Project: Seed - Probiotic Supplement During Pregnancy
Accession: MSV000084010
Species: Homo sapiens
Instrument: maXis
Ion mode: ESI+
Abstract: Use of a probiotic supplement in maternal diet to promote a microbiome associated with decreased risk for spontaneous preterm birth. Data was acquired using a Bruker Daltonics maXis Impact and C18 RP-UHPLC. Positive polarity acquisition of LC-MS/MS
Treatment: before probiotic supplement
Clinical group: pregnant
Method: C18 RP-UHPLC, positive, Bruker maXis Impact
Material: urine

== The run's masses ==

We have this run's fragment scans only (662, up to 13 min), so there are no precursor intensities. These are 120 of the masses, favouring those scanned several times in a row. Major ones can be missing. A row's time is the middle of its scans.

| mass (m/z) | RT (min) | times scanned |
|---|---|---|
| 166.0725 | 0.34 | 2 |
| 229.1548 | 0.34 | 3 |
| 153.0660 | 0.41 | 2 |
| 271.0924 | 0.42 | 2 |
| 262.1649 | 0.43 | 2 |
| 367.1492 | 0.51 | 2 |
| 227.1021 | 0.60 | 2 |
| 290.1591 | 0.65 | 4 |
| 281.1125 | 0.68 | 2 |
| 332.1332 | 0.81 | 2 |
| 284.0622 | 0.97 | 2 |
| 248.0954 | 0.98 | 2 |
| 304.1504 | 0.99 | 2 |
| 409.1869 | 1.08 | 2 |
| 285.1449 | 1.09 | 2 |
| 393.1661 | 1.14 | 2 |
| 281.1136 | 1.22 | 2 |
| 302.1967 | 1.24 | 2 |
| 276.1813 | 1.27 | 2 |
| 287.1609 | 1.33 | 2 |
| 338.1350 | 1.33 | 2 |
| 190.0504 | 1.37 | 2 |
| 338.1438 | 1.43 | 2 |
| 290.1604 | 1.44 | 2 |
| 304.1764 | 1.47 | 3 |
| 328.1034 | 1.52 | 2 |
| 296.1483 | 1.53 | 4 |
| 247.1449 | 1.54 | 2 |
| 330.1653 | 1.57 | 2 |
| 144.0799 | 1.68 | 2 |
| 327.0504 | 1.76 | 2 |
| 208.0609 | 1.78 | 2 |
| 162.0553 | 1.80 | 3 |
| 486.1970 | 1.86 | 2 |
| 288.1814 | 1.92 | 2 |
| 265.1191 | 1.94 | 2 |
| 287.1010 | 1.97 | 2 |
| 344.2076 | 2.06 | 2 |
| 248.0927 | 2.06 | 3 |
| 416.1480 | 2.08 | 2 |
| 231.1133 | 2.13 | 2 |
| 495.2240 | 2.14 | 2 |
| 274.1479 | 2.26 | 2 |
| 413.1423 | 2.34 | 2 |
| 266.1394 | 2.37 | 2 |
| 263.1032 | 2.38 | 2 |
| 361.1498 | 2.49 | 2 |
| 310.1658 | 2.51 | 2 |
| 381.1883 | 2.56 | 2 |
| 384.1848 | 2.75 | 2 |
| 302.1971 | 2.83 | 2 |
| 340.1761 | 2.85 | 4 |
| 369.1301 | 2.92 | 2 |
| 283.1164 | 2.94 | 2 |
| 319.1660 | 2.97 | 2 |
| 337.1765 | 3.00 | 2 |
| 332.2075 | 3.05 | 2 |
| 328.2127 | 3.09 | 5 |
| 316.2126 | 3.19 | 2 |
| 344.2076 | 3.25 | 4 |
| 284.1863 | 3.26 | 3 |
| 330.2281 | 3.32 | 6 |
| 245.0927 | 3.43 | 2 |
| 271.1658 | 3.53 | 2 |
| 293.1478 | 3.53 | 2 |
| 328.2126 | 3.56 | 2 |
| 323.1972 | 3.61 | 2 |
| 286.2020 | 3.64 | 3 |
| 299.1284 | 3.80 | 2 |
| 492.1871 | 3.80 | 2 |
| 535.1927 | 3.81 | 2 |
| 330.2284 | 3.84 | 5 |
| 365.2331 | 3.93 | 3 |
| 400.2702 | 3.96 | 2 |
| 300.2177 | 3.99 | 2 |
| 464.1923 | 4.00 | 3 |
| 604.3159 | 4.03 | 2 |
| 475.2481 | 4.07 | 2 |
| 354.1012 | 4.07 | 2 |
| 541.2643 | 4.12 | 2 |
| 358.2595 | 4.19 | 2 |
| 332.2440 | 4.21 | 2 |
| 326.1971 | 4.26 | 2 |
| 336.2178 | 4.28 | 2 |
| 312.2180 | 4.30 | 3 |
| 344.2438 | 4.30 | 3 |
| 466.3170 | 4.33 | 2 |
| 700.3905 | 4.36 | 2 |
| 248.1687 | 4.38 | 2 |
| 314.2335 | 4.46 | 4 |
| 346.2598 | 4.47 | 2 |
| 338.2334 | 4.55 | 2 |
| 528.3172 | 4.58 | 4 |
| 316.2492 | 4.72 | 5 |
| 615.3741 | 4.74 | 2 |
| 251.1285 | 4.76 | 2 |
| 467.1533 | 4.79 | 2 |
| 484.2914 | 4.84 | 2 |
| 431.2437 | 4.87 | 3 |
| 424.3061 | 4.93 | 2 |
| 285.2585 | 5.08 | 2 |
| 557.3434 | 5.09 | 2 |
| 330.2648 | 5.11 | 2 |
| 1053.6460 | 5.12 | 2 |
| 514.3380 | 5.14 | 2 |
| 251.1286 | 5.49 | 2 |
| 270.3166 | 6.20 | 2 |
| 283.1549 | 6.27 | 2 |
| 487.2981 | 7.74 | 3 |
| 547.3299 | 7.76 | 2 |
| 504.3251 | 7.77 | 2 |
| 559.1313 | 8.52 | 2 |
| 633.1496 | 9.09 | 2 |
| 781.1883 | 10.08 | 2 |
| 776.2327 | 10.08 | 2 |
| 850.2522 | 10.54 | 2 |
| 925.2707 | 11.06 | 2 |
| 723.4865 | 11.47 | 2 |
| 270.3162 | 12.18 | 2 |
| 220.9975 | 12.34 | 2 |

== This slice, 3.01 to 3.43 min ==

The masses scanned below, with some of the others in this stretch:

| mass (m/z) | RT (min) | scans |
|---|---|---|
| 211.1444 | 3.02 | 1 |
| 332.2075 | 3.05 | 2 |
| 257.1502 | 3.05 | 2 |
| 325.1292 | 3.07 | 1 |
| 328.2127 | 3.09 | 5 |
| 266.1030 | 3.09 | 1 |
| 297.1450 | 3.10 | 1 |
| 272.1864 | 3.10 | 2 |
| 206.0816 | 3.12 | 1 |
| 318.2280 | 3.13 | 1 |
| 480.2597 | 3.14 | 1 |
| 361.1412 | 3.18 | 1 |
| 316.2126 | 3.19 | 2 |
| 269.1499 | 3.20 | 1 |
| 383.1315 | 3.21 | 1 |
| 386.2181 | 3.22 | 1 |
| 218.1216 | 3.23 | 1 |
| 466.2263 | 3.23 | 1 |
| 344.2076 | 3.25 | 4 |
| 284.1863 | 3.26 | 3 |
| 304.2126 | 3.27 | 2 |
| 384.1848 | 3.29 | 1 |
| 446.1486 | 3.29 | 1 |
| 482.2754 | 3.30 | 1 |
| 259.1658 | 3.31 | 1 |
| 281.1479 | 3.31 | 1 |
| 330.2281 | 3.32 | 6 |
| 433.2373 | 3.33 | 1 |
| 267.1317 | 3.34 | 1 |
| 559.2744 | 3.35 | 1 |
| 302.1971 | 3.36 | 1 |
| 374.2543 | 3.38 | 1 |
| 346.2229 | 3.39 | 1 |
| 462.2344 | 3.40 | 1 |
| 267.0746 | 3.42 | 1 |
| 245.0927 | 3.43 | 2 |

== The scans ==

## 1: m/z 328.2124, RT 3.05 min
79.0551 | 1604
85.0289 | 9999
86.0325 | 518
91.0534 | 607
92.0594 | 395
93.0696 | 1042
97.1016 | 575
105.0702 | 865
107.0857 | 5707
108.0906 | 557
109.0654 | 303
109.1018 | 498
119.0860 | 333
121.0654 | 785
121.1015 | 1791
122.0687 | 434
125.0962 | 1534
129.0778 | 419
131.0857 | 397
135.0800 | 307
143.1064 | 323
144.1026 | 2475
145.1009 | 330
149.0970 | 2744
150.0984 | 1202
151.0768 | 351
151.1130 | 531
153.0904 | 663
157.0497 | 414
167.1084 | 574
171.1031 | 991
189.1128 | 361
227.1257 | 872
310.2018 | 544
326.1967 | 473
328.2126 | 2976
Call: Fragments: 149.0970 C10H13O+, 144.1026 C7H14NO2+, 107.0857 C8H11+, 85.0289 C4H5O2+. CAR 10:2;O, C17H29NO5, [M+H]+; acylcarnitine by its class-specific fragments.

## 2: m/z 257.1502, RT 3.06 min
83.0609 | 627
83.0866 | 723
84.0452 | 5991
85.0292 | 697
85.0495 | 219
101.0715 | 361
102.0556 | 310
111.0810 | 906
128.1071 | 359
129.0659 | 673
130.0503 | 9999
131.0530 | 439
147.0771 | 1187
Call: Peaks explained: 147.0771 C5H11N2O3+, 130.0503 C5H8NO3+, 84.0452 C4H6NO+. Likely formula C12H20N2O4 ([M+H]+, ion C12H21N2O4+). Likely class: Carboxylic acids and derivatives.
Ranked candidates for C12H20N2O4 [M+H]+: N(2)-[(2E)-3-methylhex-2-enoyl]-glutamine, CCCC(C)=CC(=O)NC(CCC(N)=O)C(=O)O: 17% | 5-amino-2-(hept-2-enoylamino)-5-oxopentanoic acid, CCCCC=CC(=O)NC(CCC(N)=O)C(=O)O (in silico): 6% | other: 77%

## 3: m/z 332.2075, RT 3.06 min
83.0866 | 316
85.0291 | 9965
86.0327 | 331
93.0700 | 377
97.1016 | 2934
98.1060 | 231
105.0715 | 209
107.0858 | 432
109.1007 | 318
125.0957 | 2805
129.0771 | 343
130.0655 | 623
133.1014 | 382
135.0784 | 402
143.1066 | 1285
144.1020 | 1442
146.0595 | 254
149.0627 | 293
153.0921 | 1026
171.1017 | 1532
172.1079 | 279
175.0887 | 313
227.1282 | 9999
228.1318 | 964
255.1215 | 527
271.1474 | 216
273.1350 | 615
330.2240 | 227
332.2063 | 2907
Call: Lipid: CAR 9:1;O2 (C16H29NO6, [M+H]+). The places of the oxygens and of any double bond are not determined.

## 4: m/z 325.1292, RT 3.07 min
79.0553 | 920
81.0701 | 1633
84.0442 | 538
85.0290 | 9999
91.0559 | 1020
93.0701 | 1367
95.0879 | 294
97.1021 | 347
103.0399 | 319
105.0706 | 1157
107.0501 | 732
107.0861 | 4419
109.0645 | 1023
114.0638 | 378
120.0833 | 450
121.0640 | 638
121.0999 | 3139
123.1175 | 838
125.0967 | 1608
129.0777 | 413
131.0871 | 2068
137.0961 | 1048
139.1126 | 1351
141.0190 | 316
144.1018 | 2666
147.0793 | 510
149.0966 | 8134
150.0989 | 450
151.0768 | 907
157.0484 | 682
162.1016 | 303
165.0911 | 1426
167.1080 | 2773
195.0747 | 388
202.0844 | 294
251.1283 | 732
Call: Neutral losses: C6H8O6 to 149.0966. Low-mass fragments fit 149.0966 C10H13O+, 125.0967 C8H13O+, 107.0861 C8H11+, 85.0290 C4H5O2+, 81.0701 C6H9+. No formula scored well. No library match.

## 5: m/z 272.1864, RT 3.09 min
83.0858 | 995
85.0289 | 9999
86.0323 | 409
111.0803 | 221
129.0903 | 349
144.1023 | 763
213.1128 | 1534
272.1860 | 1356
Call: Assigned ions: 213.1128 C11H17O4+, 144.1023 C7H14NO2+, 85.0289 C4H5O2+, 83.0858 C6H11+. Fragments are those of a acylcarnitine. Mass fits CAR 7:1, C14H25NO4, as [M+H]+.

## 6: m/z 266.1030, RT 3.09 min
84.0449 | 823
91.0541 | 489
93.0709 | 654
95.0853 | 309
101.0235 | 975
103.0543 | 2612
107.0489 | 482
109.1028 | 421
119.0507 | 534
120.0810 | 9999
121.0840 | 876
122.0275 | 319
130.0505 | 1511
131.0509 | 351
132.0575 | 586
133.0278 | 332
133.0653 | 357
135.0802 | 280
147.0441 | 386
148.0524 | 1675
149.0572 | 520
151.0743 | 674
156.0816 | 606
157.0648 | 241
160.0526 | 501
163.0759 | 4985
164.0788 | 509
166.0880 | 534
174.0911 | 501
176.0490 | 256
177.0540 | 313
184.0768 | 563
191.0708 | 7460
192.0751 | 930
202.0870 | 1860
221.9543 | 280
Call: Neutral losses: CH2O2 + H2O to 202.0870, C2H5NO2 to 191.0708. [M+H]+ of C13H15NO5, probably N-succinyl-phenylalanine, O=C(O)CCC(=O)NC(Cc1ccccc1)C(=O)O. Likely class: Carboxylic acids and derivatives.
Ranked candidates for C13H15NO5 [M+H]+: N-succinyl-phenylalanine, O=C(O)CCC(=O)NC(Cc1ccccc1)C(=O)O: 70% | other: 30%

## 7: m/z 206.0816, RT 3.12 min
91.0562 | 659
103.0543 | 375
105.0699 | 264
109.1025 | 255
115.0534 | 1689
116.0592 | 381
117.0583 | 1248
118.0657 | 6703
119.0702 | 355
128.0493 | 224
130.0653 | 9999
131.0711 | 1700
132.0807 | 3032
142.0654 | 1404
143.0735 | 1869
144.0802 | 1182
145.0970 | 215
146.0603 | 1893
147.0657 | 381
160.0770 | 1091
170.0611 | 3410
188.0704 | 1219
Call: C11H11NO3, seen as [M+H]+. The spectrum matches Indolelactic acid, O=C(O)C(O)Cc1c[nH]c2ccccc12 (MSI level 2). Compound class: Indoles and derivatives.

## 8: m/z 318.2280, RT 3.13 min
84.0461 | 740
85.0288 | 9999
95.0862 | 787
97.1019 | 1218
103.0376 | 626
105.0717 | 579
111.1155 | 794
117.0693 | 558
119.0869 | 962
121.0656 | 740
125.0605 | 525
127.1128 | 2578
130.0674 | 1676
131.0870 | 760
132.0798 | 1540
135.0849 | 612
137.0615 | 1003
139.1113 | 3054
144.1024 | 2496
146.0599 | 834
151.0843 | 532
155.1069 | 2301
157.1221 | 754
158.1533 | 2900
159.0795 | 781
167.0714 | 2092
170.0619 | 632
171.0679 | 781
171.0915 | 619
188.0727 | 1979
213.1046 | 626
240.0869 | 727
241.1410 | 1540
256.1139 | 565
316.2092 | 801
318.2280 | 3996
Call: Fragment formulas: 139.1113 C9H15O+, 85.0288 C4H5O2+. Level 3: CAR 9:0;O | C16H31NO5 | [M+H]+.

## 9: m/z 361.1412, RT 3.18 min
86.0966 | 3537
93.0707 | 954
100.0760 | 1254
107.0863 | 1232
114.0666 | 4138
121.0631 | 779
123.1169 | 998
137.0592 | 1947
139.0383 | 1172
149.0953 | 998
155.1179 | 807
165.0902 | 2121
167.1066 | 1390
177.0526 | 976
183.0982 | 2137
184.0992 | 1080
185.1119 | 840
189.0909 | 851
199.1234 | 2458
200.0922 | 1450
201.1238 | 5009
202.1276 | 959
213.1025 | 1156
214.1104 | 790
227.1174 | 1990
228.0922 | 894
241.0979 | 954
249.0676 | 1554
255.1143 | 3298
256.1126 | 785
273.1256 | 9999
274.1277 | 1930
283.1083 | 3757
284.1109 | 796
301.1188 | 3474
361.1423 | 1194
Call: Tentative composition C18H21N2O6+. A better scan would help confirm this.

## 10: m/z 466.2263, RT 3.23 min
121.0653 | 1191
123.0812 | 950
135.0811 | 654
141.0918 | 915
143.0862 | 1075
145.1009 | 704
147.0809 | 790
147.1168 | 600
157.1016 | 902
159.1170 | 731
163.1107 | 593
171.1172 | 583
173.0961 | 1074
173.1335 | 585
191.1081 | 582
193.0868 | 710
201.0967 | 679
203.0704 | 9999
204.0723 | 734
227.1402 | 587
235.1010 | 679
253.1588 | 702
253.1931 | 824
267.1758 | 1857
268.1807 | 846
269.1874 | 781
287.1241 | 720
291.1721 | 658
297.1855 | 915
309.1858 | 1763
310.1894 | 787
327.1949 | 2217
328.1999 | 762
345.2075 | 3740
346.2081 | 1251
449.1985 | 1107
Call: Tentative composition C24H36NO6S+.

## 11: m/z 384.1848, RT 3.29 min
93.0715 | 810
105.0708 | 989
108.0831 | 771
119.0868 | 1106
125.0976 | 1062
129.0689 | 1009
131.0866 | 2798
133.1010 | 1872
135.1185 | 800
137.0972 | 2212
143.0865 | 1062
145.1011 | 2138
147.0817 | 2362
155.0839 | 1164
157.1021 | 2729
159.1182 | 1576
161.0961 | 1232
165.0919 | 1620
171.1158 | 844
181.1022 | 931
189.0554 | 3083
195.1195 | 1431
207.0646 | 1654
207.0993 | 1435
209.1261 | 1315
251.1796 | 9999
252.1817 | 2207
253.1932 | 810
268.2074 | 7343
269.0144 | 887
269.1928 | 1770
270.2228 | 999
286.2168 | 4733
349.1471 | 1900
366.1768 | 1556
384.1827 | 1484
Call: Neutral losses: H2O + NH3 to 349.1471. Assigned product ions: 286.2168 C19H28NO+, 189.0554 C11H9O3+. Tentative composition C19H30NO5S+.
Ranked candidates for C19H29NO5S [M+H]+: CC12CCC3C(C(O)C=C4CC(OS(N)(=O)=O)CCC43C)C1CCC2=O: 33% | other: 67%

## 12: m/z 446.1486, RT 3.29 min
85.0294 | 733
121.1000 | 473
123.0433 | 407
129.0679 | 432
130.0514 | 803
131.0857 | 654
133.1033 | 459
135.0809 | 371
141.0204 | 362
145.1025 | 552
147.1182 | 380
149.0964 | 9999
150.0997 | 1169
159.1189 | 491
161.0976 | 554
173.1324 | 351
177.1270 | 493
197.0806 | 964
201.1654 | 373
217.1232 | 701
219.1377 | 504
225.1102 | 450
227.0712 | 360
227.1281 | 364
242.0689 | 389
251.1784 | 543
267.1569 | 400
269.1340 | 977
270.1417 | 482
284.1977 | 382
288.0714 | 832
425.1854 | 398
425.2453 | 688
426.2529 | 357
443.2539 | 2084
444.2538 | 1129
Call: Low-mass fragments fit 149.0964 C10H13O+, 131.0857 C10H11+. No formula scored well. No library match.

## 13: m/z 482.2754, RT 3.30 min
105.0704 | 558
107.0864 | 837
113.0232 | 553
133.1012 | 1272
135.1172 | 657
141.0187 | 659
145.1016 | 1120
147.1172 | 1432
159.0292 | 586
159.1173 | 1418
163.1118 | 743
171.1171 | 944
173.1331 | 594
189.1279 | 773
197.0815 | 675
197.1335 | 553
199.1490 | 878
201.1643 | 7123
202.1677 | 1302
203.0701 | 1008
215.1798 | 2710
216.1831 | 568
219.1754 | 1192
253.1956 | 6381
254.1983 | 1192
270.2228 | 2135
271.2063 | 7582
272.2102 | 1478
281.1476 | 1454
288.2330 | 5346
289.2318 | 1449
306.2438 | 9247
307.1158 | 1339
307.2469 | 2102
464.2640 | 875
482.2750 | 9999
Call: Neutral losses: C6H8O6 to 306.2438. Fragment formulas: 306.2438 C19H32NO2+, 288.2330 C19H30NO+, 271.2063 C19H27O+, 253.1956 C19H25+, 215.1798 C16H23+, 201.1643 C15H21+. Likely formula C25H39NO8 ([M+H]+, ion C25H40NO8+). Likely class: Steroids and steroid derivatives.

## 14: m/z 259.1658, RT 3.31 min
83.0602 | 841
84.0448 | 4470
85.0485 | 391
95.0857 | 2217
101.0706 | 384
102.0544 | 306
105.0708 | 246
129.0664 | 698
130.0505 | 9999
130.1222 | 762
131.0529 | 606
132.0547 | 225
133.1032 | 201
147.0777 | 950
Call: [M+H]+ of C12H22N2O4; a weak lead is 4-methylhexanoylglutamine, CCC(C)CCC(=O)NC(CCC(N)=O)C(=O)O or something close to it. Likely class: Carboxylic acids and derivatives.

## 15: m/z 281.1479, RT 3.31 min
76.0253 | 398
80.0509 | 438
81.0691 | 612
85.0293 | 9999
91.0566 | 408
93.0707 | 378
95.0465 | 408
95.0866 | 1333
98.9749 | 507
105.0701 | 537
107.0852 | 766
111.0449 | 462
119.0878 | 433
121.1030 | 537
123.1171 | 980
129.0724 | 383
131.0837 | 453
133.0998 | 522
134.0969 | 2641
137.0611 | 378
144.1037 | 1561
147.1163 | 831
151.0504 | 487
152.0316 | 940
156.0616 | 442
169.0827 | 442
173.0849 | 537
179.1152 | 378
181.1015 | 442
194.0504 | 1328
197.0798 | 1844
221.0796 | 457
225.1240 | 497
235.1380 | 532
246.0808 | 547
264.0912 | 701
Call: Appears at about the same time as scan 14, and together they fit one molecule, C12H22N2O4, as [M+H]+ there and [M+Na]+ here. [M+Na]+ of C12H22N2O4; a weak lead is 4-methylhexanoylglutamine, CCC(C)CCC(=O)NC(CCC(N)=O)C(=O)O or something close to it. Likely class: Carboxylic acids and derivatives. This ion alone may not settle the call.

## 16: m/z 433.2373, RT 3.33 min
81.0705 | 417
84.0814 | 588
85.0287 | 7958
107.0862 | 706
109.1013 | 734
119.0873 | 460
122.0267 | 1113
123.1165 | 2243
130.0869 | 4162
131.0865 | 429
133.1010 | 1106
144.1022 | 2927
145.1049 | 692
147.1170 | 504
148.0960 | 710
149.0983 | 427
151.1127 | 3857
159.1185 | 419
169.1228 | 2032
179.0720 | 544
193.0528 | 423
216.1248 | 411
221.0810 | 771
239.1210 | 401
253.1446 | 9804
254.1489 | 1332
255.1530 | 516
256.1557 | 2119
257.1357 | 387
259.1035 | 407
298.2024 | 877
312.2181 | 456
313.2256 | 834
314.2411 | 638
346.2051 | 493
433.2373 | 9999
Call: Peaks explained: 253.1446 C14H21O4+, 151.1127 C10H15O+, 130.0869 C6H12NO2+, 85.0287 C4H5O2+. Tentative composition C20H37N2O6S+.

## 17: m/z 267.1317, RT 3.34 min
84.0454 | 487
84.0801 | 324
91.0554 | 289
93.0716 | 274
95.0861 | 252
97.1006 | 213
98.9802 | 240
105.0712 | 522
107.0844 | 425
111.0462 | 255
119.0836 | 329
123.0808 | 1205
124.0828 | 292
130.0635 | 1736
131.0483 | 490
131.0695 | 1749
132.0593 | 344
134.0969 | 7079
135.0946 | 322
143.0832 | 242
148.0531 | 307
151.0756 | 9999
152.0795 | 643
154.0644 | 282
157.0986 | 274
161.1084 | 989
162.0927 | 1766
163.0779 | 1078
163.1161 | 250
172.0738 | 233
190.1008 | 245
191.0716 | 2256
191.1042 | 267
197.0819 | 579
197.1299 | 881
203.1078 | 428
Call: Low-mass fragments fit 123.0808 C8H11O+. No formula scored well. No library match.

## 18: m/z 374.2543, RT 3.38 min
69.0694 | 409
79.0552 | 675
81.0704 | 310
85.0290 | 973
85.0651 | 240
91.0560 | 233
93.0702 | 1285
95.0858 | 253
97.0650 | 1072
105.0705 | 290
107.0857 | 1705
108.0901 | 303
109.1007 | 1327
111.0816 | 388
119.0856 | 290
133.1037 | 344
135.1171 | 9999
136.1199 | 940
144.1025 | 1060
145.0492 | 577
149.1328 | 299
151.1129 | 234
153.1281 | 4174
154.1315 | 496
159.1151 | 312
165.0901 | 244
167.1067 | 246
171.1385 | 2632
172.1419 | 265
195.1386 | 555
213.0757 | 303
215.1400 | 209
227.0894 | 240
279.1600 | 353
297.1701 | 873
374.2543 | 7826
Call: Likely formula C19H35NO6 ([M+H]+, ion C19H36NO6+).
Ranked candidates for C19H35NO6 [M+H]+: CCCCCC(O)C1CCC(CC(=O)OC(CC(=O)[O-])C[N+](C)(C)C)O1 (in silico): 12% | other: 88%

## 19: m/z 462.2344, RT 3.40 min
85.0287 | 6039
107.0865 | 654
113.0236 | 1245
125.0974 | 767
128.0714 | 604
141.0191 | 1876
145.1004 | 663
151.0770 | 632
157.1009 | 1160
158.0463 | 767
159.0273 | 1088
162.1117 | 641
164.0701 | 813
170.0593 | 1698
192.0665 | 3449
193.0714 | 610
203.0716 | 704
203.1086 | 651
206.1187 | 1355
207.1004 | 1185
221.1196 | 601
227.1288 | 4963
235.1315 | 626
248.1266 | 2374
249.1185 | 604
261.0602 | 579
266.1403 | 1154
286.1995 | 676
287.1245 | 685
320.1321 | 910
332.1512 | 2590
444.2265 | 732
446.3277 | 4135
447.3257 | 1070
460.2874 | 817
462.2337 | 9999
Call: Fragments: 332.1512 C18H22NO5+, 227.1288 C12H19O4+, 206.1187 C12H16NO2+, 192.0665 C10H10NO3+, 141.0191 C6H5O4+, 85.0287 C4H5O2+. Tentative composition C21H36NO10+.

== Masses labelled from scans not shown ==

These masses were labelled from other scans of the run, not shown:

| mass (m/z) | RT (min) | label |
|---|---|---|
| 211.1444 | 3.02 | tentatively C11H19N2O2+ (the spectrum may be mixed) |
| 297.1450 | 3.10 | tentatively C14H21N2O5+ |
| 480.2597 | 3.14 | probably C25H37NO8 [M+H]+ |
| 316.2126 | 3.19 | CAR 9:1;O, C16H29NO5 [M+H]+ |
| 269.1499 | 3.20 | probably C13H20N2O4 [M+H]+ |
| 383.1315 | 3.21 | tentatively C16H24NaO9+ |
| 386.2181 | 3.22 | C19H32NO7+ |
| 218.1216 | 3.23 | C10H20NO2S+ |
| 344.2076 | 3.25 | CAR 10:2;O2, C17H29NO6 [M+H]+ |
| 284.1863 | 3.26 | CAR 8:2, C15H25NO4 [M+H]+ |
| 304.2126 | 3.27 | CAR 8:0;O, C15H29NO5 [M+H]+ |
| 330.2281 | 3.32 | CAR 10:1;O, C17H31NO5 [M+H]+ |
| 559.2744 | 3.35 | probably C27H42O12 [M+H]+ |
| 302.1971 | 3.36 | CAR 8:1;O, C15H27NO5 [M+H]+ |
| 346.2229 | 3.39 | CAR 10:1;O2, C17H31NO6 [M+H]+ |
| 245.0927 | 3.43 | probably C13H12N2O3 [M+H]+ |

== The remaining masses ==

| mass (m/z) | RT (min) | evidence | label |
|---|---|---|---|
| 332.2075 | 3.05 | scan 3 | CAR 9:1;O2, C16H29NO6 [M+H]+ |
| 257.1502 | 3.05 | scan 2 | probably C12H20N2O4 [M+H]+ |
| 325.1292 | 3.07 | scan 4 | unknown |
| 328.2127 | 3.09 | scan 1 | CAR 10:2;O, C17H29NO5 [M+H]+ |
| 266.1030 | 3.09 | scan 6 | likely N-succinyl-phenylalanine, C13H15NO5 [M+H]+ |
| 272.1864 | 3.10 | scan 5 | CAR 7:1, C14H25NO4 [M+H]+ |
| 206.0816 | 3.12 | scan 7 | putatively Indolelactic acid, C11H11NO3 [M+H]+ |
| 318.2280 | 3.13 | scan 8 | CAR 9:0;O, C16H31NO5 [M+H]+ |
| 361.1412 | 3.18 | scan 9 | tentatively C18H21N2O6+ |
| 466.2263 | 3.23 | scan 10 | tentatively C24H36NO6S+ |
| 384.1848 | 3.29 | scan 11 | tentatively C19H30NO5S+ |
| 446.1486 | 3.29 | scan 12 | unknown |
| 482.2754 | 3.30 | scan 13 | probably C25H39NO8 [M+H]+ |
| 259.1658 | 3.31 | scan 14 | tentatively 4-methylhexanoylglutamine or an isomer, C12H22N2O4 [M+H]+ |
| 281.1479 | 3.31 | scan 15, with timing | probably [M+Na]+ of the molecule that gives 259.1658 (tentatively 4-methylhexanoylglutamine or an isomer) |
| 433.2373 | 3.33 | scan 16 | tentatively C20H37N2O6S+ |
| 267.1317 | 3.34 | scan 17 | unknown |
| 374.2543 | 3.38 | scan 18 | probably C19H35NO6 [M+H]+ |
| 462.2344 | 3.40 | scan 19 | tentatively C21H36NO10+ |
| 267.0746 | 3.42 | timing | probably [M+Na]+ of the molecule that gives 245.0927 (C13H12N2O3) |

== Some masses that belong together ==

- At 3.31 min, 2 masses probably come from one molecule, tentatively 4-methylhexanoylglutamine or an isomer (C12H22N2O4): 259.1658 [M+H]+ and 281.1479 [M+Na]+.
- At 3.43 min, 2 masses probably come from one molecule, C13H12N2O3: 245.0927 [M+H]+ and 267.0746 [M+Na]+.